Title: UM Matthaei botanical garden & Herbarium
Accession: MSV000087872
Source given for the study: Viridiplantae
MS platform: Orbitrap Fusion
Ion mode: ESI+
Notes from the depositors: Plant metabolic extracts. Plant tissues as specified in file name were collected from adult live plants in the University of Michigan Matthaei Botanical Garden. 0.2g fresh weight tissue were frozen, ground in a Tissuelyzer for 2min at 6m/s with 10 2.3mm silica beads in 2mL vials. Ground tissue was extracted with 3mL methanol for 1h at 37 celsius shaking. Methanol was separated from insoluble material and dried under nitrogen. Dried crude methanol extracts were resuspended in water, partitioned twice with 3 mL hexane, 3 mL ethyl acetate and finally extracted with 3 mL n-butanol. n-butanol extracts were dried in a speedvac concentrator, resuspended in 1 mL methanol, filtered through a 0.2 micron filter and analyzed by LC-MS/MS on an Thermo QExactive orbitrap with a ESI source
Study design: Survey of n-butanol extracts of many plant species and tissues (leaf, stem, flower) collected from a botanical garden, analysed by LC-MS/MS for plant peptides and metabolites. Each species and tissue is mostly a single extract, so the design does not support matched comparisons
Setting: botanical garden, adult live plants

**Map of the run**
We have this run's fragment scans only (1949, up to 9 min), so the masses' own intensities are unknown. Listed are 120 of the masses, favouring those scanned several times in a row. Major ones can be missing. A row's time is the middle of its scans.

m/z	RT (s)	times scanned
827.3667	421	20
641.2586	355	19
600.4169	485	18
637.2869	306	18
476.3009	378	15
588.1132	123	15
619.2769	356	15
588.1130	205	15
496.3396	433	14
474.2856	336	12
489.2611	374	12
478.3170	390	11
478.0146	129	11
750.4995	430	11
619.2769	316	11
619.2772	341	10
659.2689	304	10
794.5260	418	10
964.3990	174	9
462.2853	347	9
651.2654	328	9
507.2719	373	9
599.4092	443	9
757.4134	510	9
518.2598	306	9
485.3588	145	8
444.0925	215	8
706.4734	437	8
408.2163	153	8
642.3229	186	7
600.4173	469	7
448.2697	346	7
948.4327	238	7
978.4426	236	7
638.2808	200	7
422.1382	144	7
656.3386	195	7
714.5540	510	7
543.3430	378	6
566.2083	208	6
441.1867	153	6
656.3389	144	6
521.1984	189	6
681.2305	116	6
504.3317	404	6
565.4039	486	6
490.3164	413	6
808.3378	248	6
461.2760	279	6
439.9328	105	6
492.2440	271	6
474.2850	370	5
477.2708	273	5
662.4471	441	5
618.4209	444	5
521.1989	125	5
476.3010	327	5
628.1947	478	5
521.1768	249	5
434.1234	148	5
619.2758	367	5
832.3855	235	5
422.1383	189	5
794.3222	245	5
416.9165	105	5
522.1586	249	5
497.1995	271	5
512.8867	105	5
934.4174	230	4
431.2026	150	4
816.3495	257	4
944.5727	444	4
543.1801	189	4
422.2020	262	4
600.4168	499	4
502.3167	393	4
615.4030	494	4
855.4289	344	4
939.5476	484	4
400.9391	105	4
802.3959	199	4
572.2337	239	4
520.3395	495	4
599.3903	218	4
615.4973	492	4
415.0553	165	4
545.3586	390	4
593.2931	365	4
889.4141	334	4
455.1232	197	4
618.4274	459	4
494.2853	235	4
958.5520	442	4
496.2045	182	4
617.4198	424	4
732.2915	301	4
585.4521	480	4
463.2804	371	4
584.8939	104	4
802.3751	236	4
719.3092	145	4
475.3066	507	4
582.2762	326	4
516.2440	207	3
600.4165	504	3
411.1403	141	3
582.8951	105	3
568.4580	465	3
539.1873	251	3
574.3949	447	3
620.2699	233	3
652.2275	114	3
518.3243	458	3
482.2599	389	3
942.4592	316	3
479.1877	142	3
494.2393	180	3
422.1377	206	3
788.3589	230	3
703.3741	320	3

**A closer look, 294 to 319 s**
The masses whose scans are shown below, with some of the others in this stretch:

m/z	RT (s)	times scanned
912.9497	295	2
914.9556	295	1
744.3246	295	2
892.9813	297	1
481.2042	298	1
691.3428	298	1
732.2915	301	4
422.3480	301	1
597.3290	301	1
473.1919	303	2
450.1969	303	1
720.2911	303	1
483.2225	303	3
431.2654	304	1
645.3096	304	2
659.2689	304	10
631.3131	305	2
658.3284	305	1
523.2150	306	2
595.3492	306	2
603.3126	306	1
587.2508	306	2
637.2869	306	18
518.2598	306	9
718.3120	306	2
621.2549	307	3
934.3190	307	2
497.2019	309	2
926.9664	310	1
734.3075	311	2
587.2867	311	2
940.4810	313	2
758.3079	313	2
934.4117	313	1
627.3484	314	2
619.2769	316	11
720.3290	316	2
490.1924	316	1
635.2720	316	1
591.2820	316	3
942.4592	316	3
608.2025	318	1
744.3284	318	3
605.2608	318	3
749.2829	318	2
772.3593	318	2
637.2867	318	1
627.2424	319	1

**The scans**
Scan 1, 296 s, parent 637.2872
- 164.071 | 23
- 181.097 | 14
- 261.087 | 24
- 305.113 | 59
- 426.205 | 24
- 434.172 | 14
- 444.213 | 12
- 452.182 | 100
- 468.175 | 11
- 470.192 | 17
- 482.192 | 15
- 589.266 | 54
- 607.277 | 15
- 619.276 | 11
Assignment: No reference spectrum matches. Formula candidates: C33H41N4O9+, score 0.28. Precursor loses H2O to 619.276, CH2O to 607.277.

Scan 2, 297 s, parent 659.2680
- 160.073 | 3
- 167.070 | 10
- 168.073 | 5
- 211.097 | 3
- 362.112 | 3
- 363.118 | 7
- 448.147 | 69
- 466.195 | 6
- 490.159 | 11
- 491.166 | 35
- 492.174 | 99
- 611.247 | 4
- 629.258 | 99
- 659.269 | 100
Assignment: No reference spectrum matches. No formula scored well. Precursor loses CH2O to 629.258. By mass alone: 167.070 C9H11O3+.

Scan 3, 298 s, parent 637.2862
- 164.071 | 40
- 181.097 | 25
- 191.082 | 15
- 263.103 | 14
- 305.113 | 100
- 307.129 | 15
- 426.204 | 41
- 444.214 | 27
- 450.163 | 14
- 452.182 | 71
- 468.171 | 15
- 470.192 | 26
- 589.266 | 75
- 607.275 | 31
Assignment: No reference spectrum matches. Formula candidates: C33H41N4O9+, score 0.14.

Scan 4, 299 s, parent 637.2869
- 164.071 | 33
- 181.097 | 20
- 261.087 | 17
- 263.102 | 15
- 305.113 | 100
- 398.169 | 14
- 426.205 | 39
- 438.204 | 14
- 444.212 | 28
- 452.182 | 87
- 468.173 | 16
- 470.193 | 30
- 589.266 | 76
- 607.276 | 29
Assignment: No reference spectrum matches. Formula candidates: C33H41N4O9+, score 0.30. Precursor loses CH2O to 607.276.

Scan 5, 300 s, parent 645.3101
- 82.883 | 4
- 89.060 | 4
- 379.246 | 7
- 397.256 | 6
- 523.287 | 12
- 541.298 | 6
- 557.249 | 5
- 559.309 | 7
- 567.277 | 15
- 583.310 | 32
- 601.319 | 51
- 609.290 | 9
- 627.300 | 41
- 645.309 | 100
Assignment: Likely formula C29H50O14 ([M+Na]+, ion C29H50NaO14+). Confidence 0.73.
Peak assignments:
89.060: C4H9O2+
379.246: C20H36NaO5+
397.256: C20H38NaO6+
541.298: C26H46NaO10+
559.309: C26H48NaO11+
567.277: C27H44NaO11+
583.310: C28H48NaO11+
601.319: C28H50NaO12+
627.300: C29H48NaO13+
645.309: precursor

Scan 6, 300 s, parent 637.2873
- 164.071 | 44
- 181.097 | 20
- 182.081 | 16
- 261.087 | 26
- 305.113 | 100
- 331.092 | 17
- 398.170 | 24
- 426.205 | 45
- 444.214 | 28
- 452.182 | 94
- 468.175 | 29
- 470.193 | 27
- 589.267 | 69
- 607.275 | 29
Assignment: Best ion formula, uncertain: C33H41N4O9+. This ion alone may not settle the call. Confidence 0.66.
Peak assignments:
164.071: C9H10NO2+
181.097: C9H13N2O2+
182.081: C9H12NO3+
261.087: C13H13N2O4+
305.113: C15H17N2O5+
331.092: C16H15N2O6+
398.170: C18H26N2O8+•
444.214: C23H30N3O6+
452.182: C24H26N3O6+
470.193: C24H28N3O7+
589.267: C32H37N4O7+

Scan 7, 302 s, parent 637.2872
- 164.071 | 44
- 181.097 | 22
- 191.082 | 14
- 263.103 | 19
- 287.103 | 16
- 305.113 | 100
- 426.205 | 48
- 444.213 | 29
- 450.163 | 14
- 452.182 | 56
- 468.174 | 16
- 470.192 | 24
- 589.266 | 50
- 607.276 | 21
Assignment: Best ion formula, uncertain: C33H41N4O9+. This ion alone may not settle the call. Confidence 0.60.
Peak assignments:
164.071: C9H10NO2+
181.097: C9H13N2O2+
191.082: C10H11N2O2+
263.103: C13H15N2O4+
287.103: C15H15N2O4+
305.113: C15H17N2O5+
444.213: C23H30N3O6+
450.163: C21H26N2O9+•
452.182: C24H26N3O6+
470.192: C24H28N3O7+
589.266: C32H37N4O7+
607.276: C32H39N4O8+

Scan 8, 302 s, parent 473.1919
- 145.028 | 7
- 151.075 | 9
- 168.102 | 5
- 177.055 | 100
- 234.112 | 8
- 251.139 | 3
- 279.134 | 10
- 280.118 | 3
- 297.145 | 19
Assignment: Likely formula C24H28N2O8 ([M+H]+, ion C24H29N2O8+). Confidence 0.98.
Peak assignments:
145.028: C9H5O2+
151.075: C9H11O2+
168.102: C9H14NO2+
177.055: C10H9O3+
234.112: C13H16NO3+
279.134: C14H19N2O4+
297.145: C14H21N2O5+
Ranked candidates for C24H28N2O8 [M+H]+:
COc1cc(C=CC(=O)NC(CCC(=O)NCCc2ccc(O)c(OC)c2)C(=O)O)ccc1O (in silico): 15%
not listed: 85%

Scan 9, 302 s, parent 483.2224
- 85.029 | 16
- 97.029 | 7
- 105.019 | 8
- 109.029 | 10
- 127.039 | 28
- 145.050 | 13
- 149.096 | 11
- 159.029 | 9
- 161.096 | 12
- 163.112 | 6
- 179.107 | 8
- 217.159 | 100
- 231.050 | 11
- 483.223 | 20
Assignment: Composition C24H35O10+; not identified further. Confidence 0.99.
Peak assignments:
85.029: C4H5O2+
97.029: C5H5O2+
105.019: C3H5O4+
109.029: C6H5O2+
127.039: C6H7O3+
145.050: C6H9O4+
149.096: C10H13O+
159.029: C6H7O5+
161.096: C11H13O+
163.112: C11H15O+
179.107: C11H15O2+
217.159: C15H21O+
231.050: C9H11O7+
483.223: precursor

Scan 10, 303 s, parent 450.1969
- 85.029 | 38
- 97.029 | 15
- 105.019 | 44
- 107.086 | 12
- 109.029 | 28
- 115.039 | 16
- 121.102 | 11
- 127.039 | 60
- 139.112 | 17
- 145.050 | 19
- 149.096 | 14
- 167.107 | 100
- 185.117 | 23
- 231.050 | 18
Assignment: Likely formula C19H28O11 ([M+NH4]+, ion C19H32NO11+). Confidence 0.99.
Peak assignments:
85.029: C4H5O2+
97.029: C5H5O2+
105.019: C3H5O4+
107.086: C8H11+
109.029: C6H5O2+
115.039: C5H7O3+
121.102: C9H13+
127.039: C6H7O3+
139.112: C9H15O+
145.050: C6H9O4+
149.096: C10H13O+
167.107: C10H15O2+
185.117: C10H17O3+
231.050: C9H11O7+

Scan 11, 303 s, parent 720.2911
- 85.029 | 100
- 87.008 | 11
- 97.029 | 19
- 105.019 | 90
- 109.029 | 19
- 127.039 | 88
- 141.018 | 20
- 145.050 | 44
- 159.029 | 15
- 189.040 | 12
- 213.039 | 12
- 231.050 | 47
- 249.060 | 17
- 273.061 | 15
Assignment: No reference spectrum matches. Formula candidates: C41H42N3O9+, score 0.09. By mass alone: 159.029 C6H7O5+, 145.050 C6H9O4+, 141.018 C6H5O4+, 127.039 C6H7O3+, 109.029 C6H5O2+, 105.019 C3H5O4+, 97.029 C5H5O2+, 85.029 C4H5O2+.

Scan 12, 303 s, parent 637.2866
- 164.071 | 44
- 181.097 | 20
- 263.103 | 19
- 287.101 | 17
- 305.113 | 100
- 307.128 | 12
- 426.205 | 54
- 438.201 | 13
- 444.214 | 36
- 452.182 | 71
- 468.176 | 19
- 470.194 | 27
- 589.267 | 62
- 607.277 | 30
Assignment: Best ion formula, uncertain: C33H41N4O9+. This ion alone may not settle the call. Confidence 0.74.
Peak assignments:
164.071: C9H10NO2+
181.097: C9H13N2O2+
263.103: C13H15N2O4+
305.113: C15H17N2O5+
307.128: C15H19N2O5+
438.201: C21H30N2O8+•
444.214: C23H30N3O6+
452.182: C24H26N3O6+
468.176: C24H26N3O7+
470.194: C24H28N3O7+
589.267: C32H37N4O7+
607.277: C32H39N4O8+

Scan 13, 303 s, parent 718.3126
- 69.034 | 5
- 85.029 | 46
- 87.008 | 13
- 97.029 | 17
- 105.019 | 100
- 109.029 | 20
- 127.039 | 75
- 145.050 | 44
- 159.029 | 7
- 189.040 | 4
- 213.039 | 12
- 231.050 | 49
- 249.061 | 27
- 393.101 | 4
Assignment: Likely formula C29H48O19 ([M+NH4]+, ion C29H52NO19+). Confidence 0.81.
Peak assignments:
69.034: C4H5O+
85.029: C4H5O2+
87.008: C3H3O3+
97.029: C5H5O2+
105.019: C3H5O4+
109.029: C6H5O2+
127.039: C6H7O3+
145.050: C6H9O4+
159.029: C6H7O5+
189.040: C7H9O6+
213.039: C9H9O6+
231.050: C9H11O7+
249.061: C9H13O8+

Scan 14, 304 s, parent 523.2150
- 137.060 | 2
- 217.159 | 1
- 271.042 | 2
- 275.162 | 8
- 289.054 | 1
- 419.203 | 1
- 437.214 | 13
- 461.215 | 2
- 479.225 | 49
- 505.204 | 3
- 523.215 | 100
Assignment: Likely formula C24H36O11 ([M+Na]+, ion C24H36NaO11+). Confidence 0.96.
Peak assignments:
271.042: C9H12NaO8+
275.162: C15H24NaO3+
437.214: C21H34NaO8+
461.215: C23H34NaO8+
479.225: C23H36NaO9+
505.204: C24H34NaO10+
523.215: precursor

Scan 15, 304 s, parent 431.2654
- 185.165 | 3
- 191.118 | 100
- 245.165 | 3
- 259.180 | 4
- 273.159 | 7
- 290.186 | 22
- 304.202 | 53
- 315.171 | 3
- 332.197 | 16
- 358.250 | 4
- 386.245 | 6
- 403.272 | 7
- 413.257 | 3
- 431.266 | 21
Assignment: Likely formula C23H34N4O4 ([M+H]+, ion C23H35N4O4+). Confidence 0.94.
Peak assignments:
191.118: C11H15N2O+
290.186: C16H24N3O2+
304.202: C17H26N3O2+
332.197: C18H26N3O3+
358.250: C21H32N3O2+
386.245: C22H32N3O3+
403.272: C22H35N4O3+
431.266: precursor
Ranked candidates for C23H34N4O4 [M+H]+:
CCC(C)C1NC(=O)C(N)Cc2cc(ccc2OC)C=CNC(=O)C(C(C)C)NC1=O (in silico): 18%
not listed: 82%

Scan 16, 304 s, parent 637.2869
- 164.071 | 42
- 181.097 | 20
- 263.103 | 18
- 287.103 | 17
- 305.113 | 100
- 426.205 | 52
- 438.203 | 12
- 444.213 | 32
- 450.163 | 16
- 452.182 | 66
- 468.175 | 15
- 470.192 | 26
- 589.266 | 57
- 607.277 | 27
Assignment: Best ion formula, uncertain: C33H41N4O9+. This ion alone may not settle the call. Confidence 0.73.
Peak assignments:
164.071: C9H10NO2+
181.097: C9H13N2O2+
263.103: C13H15N2O4+
287.103: C15H15N2O4+
305.113: C15H17N2O5+
438.203: C24H28N3O5+
444.213: C23H30N3O6+
450.163: C21H26N2O9+•
452.182: C24H26N3O6+
470.192: C24H28N3O7+
589.266: C32H37N4O7+
607.277: C32H39N4O8+

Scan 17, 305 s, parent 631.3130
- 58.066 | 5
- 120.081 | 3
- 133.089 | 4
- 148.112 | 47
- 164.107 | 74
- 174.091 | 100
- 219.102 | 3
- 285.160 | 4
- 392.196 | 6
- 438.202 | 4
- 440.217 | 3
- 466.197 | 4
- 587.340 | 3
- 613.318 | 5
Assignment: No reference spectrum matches. No formula scored well. By mass alone: 164.107 C10H14NO+, 148.112 C10H14N+.

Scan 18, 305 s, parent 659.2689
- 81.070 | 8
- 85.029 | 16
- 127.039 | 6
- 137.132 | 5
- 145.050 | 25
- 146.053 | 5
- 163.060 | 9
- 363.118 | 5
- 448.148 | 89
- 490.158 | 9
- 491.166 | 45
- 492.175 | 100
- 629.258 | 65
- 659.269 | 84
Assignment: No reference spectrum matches. No formula scored well. Precursor loses CH2O to 629.258. By mass alone: 163.060 C6H11O5+, 145.050 C6H9O4+, 127.039 C6H7O3+, 85.029 C4H5O2+, 81.070 C6H9+.

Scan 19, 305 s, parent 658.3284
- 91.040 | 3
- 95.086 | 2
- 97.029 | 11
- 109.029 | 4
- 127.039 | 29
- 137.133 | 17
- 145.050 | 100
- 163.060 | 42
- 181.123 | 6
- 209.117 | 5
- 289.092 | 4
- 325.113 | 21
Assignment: Likely formula C28H48O16 ([M+NH4]+, ion C28H52NO16+). Confidence 0.96.
Peak assignments:
97.029: C5H5O2+
127.039: C6H7O3+
137.133: C10H17+
145.050: C6H9O4+
163.060: C6H11O5+
181.123: C11H17O2+
209.117: C12H17O3+
325.113: C12H21O10+

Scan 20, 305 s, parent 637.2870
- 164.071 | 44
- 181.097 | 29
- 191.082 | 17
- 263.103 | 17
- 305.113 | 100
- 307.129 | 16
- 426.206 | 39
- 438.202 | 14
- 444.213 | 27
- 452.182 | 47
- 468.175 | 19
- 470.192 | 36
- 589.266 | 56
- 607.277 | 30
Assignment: Best ion formula, uncertain: C33H41N4O9+. This ion alone may not settle the call. Confidence 0.72.
Peak assignments:
164.071: C9H10NO2+
181.097: C9H13N2O2+
191.082: C10H11N2O2+
263.103: C13H15N2O4+
305.113: C15H17N2O5+
307.129: C15H19N2O5+
438.202: C24H28N3O5+
444.213: C23H30N3O6+
452.182: C24H26N3O6+
470.192: C24H28N3O7+
589.266: C32H37N4O7+
607.277: C32H39N4O8+

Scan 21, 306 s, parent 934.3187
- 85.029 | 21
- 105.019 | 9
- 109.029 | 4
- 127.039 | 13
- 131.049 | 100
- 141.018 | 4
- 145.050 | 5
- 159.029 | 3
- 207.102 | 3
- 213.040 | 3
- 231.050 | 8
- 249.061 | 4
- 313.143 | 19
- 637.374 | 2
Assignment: Likely formula C40H52O24 ([M+NH4]+, ion C40H56NO24+). Confidence 0.75.
Peak assignments:
85.029: C4H5O2+
105.019: C3H5O4+
109.029: C6H5O2+
127.039: C6H7O3+
131.049: C9H7O+
145.050: C6H9O4+
231.050: C9H11O7+
249.061: C9H13O8+
313.143: C19H21O4+

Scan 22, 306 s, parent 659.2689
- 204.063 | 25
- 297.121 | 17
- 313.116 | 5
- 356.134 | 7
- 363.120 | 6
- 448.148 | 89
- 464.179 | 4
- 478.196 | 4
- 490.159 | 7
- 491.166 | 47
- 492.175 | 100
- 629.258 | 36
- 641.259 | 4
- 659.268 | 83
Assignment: Best ion formula, uncertain: C35H39N4O9+. This scan alone may not settle the call.

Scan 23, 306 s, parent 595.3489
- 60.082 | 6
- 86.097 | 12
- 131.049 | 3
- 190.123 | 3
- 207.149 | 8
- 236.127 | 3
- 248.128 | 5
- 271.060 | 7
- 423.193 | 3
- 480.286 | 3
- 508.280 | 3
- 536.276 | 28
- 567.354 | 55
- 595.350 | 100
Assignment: Best ion formula, uncertain: C33H47N4O6+. Confidence 0.51.
Peak assignments:
60.082: C3H10N+
86.097: C5H12N+
131.049: C9H7O+
190.123: C12H16NO+
207.149: C12H19N2O+
248.128: C14H18NO3+
271.060: C15H11O5+
423.193: C24H27N2O5+
480.286: C28H38N3O4+
536.276: C30H38N3O6+
567.354: C32H47N4O5+
595.350: precursor

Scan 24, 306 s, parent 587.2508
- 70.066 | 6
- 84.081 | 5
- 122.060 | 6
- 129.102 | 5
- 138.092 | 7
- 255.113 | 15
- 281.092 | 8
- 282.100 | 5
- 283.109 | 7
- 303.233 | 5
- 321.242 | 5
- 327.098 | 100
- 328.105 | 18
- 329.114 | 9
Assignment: Likely formula C32H34N4O7 ([M+H]+, ion C32H35N4O7+). Confidence 0.84.
Peak assignments:
70.066: C4H8N+
84.081: C5H10N+
122.060: C7H8NO+
129.102: C6H13N2O+
138.092: C8H12NO+
255.113: C15H15N2O2+
281.092: C16H13N2O3+
327.098: C17H15N2O5+
328.105: C17H16N2O5+•
329.114: C17H17N2O5+

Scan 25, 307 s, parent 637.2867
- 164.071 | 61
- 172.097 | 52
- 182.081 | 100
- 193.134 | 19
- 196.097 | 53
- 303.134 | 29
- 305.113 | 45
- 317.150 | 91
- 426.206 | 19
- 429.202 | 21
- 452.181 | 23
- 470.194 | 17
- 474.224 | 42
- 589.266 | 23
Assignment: Best ion formula, uncertain: C33H41N4O9+. This ion alone may not settle the call. Confidence 0.74.
Peak assignments:
164.071: C9H10NO2+
172.097: C8H14NO3+
182.081: C9H12NO3+
193.134: C11H17N2O+
196.097: C10H14NO3+
303.134: C16H19N2O4+
305.113: C15H17N2O5+
317.150: C17H21N2O4+
426.206: C26H26N4O2+•
429.202: C23H29N2O6+
452.181: C24H26N3O6+
470.194: C24H28N3O7+
474.224: C24H32N3O7+
589.266: C32H37N4O7+

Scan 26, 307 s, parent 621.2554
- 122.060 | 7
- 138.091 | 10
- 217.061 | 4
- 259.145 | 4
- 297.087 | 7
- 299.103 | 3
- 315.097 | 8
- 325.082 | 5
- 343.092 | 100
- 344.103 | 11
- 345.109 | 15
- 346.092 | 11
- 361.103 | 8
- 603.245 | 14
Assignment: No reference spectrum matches. Formula candidates: C32H37N4O9+, score 0.44. Precursor loses H2O to 603.245. By mass alone: 138.091 C8H12NO+, 122.060 C7H8NO+.

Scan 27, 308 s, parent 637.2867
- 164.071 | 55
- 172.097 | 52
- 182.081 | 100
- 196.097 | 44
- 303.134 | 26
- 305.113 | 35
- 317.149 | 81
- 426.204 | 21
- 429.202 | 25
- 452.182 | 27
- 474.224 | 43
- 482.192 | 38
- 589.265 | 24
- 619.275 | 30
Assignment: Best ion formula, uncertain: C33H41N4O9+. This ion alone may not settle the call. Confidence 0.74.
Peak assignments:
164.071: C9H10NO2+
172.097: C8H14NO3+
182.081: C9H12NO3+
196.097: C10H14NO3+
303.134: C16H19N2O4+
305.113: C15H17N2O5+
317.149: C17H21N2O4+
429.202: C23H29N2O6+
452.182: C24H26N3O6+
474.224: C24H32N3O7+
482.192: C25H28N3O7+
589.265: C32H37N4O7+

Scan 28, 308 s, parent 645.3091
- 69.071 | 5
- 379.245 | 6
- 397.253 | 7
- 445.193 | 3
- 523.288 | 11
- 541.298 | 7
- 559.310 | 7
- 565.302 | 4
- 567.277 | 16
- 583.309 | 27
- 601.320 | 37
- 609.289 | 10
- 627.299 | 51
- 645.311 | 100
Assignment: Likely formula C29H50O14 ([M+Na]+, ion C29H50NaO14+). Confidence 0.72.
Peak assignments:
69.071: C5H9+
445.193: C17H33O13+
523.288: C26H44NaO9+
541.298: C26H46NaO10+
559.310: C26H48NaO11+
567.277: C27H44NaO11+
583.309: C28H48NaO11+
601.320: C28H50NaO12+
627.299: C29H48NaO13+
645.311: precursor

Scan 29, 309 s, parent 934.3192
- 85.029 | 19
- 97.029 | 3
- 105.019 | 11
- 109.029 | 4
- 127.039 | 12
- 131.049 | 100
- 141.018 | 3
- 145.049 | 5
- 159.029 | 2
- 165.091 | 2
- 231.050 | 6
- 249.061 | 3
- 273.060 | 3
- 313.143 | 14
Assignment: Likely formula C40H52O24 ([M+NH4]+, ion C40H56NO24+). Confidence 0.75.
Peak assignments:
85.029: C4H5O2+
105.019: C3H5O4+
127.039: C6H7O3+
131.049: C9H7O+
145.049: C6H9O4+
231.050: C9H11O7+
313.143: C19H21O4+

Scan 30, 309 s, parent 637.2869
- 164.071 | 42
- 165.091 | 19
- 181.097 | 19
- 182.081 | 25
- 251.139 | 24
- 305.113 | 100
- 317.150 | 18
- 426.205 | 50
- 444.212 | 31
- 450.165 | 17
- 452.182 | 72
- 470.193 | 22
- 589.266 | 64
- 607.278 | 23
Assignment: Best ion formula, uncertain: C33H41N4O9+. This ion alone may not settle the call. Confidence 0.73.
Peak assignments:
164.071: C9H10NO2+
165.091: C10H13O2+
181.097: C9H13N2O2+
182.081: C9H12NO3+
251.139: C13H19N2O3+
305.113: C15H17N2O5+
317.150: C17H21N2O4+
444.212: C23H30N3O6+
450.165: C21H26N2O9+•
452.182: C24H26N3O6+
470.193: C24H28N3O7+
589.266: C32H37N4O7+
607.278: C32H39N4O8+

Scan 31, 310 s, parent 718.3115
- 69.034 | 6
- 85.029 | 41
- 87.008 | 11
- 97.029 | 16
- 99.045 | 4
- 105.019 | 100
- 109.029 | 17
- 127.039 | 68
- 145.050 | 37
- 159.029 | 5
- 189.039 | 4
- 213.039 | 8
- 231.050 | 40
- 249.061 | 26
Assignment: Likely formula C29H48O19 ([M+NH4]+, ion C29H52NO19+). Confidence 0.81.
Peak assignments:
69.034: C4H5O+
85.029: C4H5O2+
87.008: C3H3O3+
97.029: C5H5O2+
99.045: C5H7O2+
105.019: C3H5O4+
109.029: C6H5O2+
127.039: C6H7O3+
145.050: C6H9O4+
159.029: C6H7O5+
213.039: C9H9O6+
231.050: C9H11O7+
249.061: C9H13O8+

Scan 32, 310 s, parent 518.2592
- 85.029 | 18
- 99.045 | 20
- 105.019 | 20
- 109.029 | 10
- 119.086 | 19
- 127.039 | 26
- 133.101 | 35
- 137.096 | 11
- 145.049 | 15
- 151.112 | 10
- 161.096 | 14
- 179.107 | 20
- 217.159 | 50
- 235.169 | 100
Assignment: Appears at about the same time as scan 14, and together they fit one molecule, C24H36O11, as [M+Na]+ there and [M+NH4]+ here. That would make the ion C24H40NO11+.
Peak assignments:
85.029: C4H5O2+
99.045: C5H7O2+
105.019: C3H5O4+
109.029: C6H5O2+
119.086: C9H11+
127.039: C6H7O3+
133.101: C10H13+
137.096: C9H13O+
145.049: C6H9O4+
151.112: C10H15O+
161.096: C11H13O+
179.107: C11H15O2+
217.159: C15H21O+
235.169: C15H23O2+

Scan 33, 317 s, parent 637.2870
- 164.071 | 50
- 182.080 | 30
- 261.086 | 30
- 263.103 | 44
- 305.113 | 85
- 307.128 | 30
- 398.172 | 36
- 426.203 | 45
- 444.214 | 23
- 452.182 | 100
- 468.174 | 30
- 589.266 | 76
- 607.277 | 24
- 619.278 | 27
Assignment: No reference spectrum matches. No formula scored well. Precursor loses H2O to 619.278, CH2O to 607.277.

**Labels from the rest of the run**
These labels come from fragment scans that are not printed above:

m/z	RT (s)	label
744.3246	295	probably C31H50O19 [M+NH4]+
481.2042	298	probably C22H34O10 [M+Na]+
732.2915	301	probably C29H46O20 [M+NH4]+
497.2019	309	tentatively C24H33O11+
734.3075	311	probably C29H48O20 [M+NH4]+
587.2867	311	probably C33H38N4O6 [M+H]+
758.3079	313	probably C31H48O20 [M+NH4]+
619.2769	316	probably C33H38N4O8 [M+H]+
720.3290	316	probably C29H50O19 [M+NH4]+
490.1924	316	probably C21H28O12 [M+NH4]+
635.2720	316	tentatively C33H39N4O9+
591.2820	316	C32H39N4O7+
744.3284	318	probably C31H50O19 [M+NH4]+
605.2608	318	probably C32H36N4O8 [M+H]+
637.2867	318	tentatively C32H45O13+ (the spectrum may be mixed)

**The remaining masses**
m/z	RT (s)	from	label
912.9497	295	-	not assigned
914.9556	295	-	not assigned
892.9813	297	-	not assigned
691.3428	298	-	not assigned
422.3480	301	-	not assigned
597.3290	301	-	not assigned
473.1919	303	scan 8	probably C24H28N2O8 [M+H]+
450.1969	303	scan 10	probably C19H28O11 [M+NH4]+
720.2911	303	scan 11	not assigned
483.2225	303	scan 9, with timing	probably [M+H-H2O]+ of the molecule that gives 518.2598 (C24H36O11)
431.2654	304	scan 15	probably C23H34N4O4 [M+H]+
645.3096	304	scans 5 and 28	probably C29H50O14 [M+Na]+
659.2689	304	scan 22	tentatively C35H39N4O9+
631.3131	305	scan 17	not assigned
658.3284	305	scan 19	probably C28H48O16 [M+NH4]+
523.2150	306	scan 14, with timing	probably [M+Na]+ of the molecule that gives 518.2598 (C24H36O11)
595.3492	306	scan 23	tentatively C33H47N4O6+
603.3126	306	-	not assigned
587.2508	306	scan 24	probably C32H34N4O7 [M+H]+
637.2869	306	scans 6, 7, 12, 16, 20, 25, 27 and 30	tentatively C33H41N4O9+
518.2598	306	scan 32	probably C24H36O11 [M+NH4]+
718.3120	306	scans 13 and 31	probably C29H48O19 [M+NH4]+
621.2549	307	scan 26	not assigned
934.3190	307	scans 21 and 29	probably C40H52O24 [M+NH4]+
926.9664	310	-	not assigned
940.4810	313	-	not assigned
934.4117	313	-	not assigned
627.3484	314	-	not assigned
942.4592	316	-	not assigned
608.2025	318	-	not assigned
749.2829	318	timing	probably [M+Na]+ of the molecule that gives 744.3284 (C31H50O19)
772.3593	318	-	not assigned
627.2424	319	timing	probably [M+Na]+ of the molecule that gives 605.2608 (C32H36N4O8)

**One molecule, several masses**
- At 306 s, 3 masses probably come from one molecule, C24H36O11: 518.2598 [M+NH4]+, 523.2150 [M+Na]+ and 483.2225 [M+H-H2O]+.
- At 318 s, 2 masses probably come from one molecule, C31H50O19: 744.3284 [M+NH4]+ and 749.2829 [M+Na]+.
- At 318 s, 2 masses probably come from one molecule, C32H36N4O8: 605.2608 [M+H]+ and 627.2424 [M+Na]+.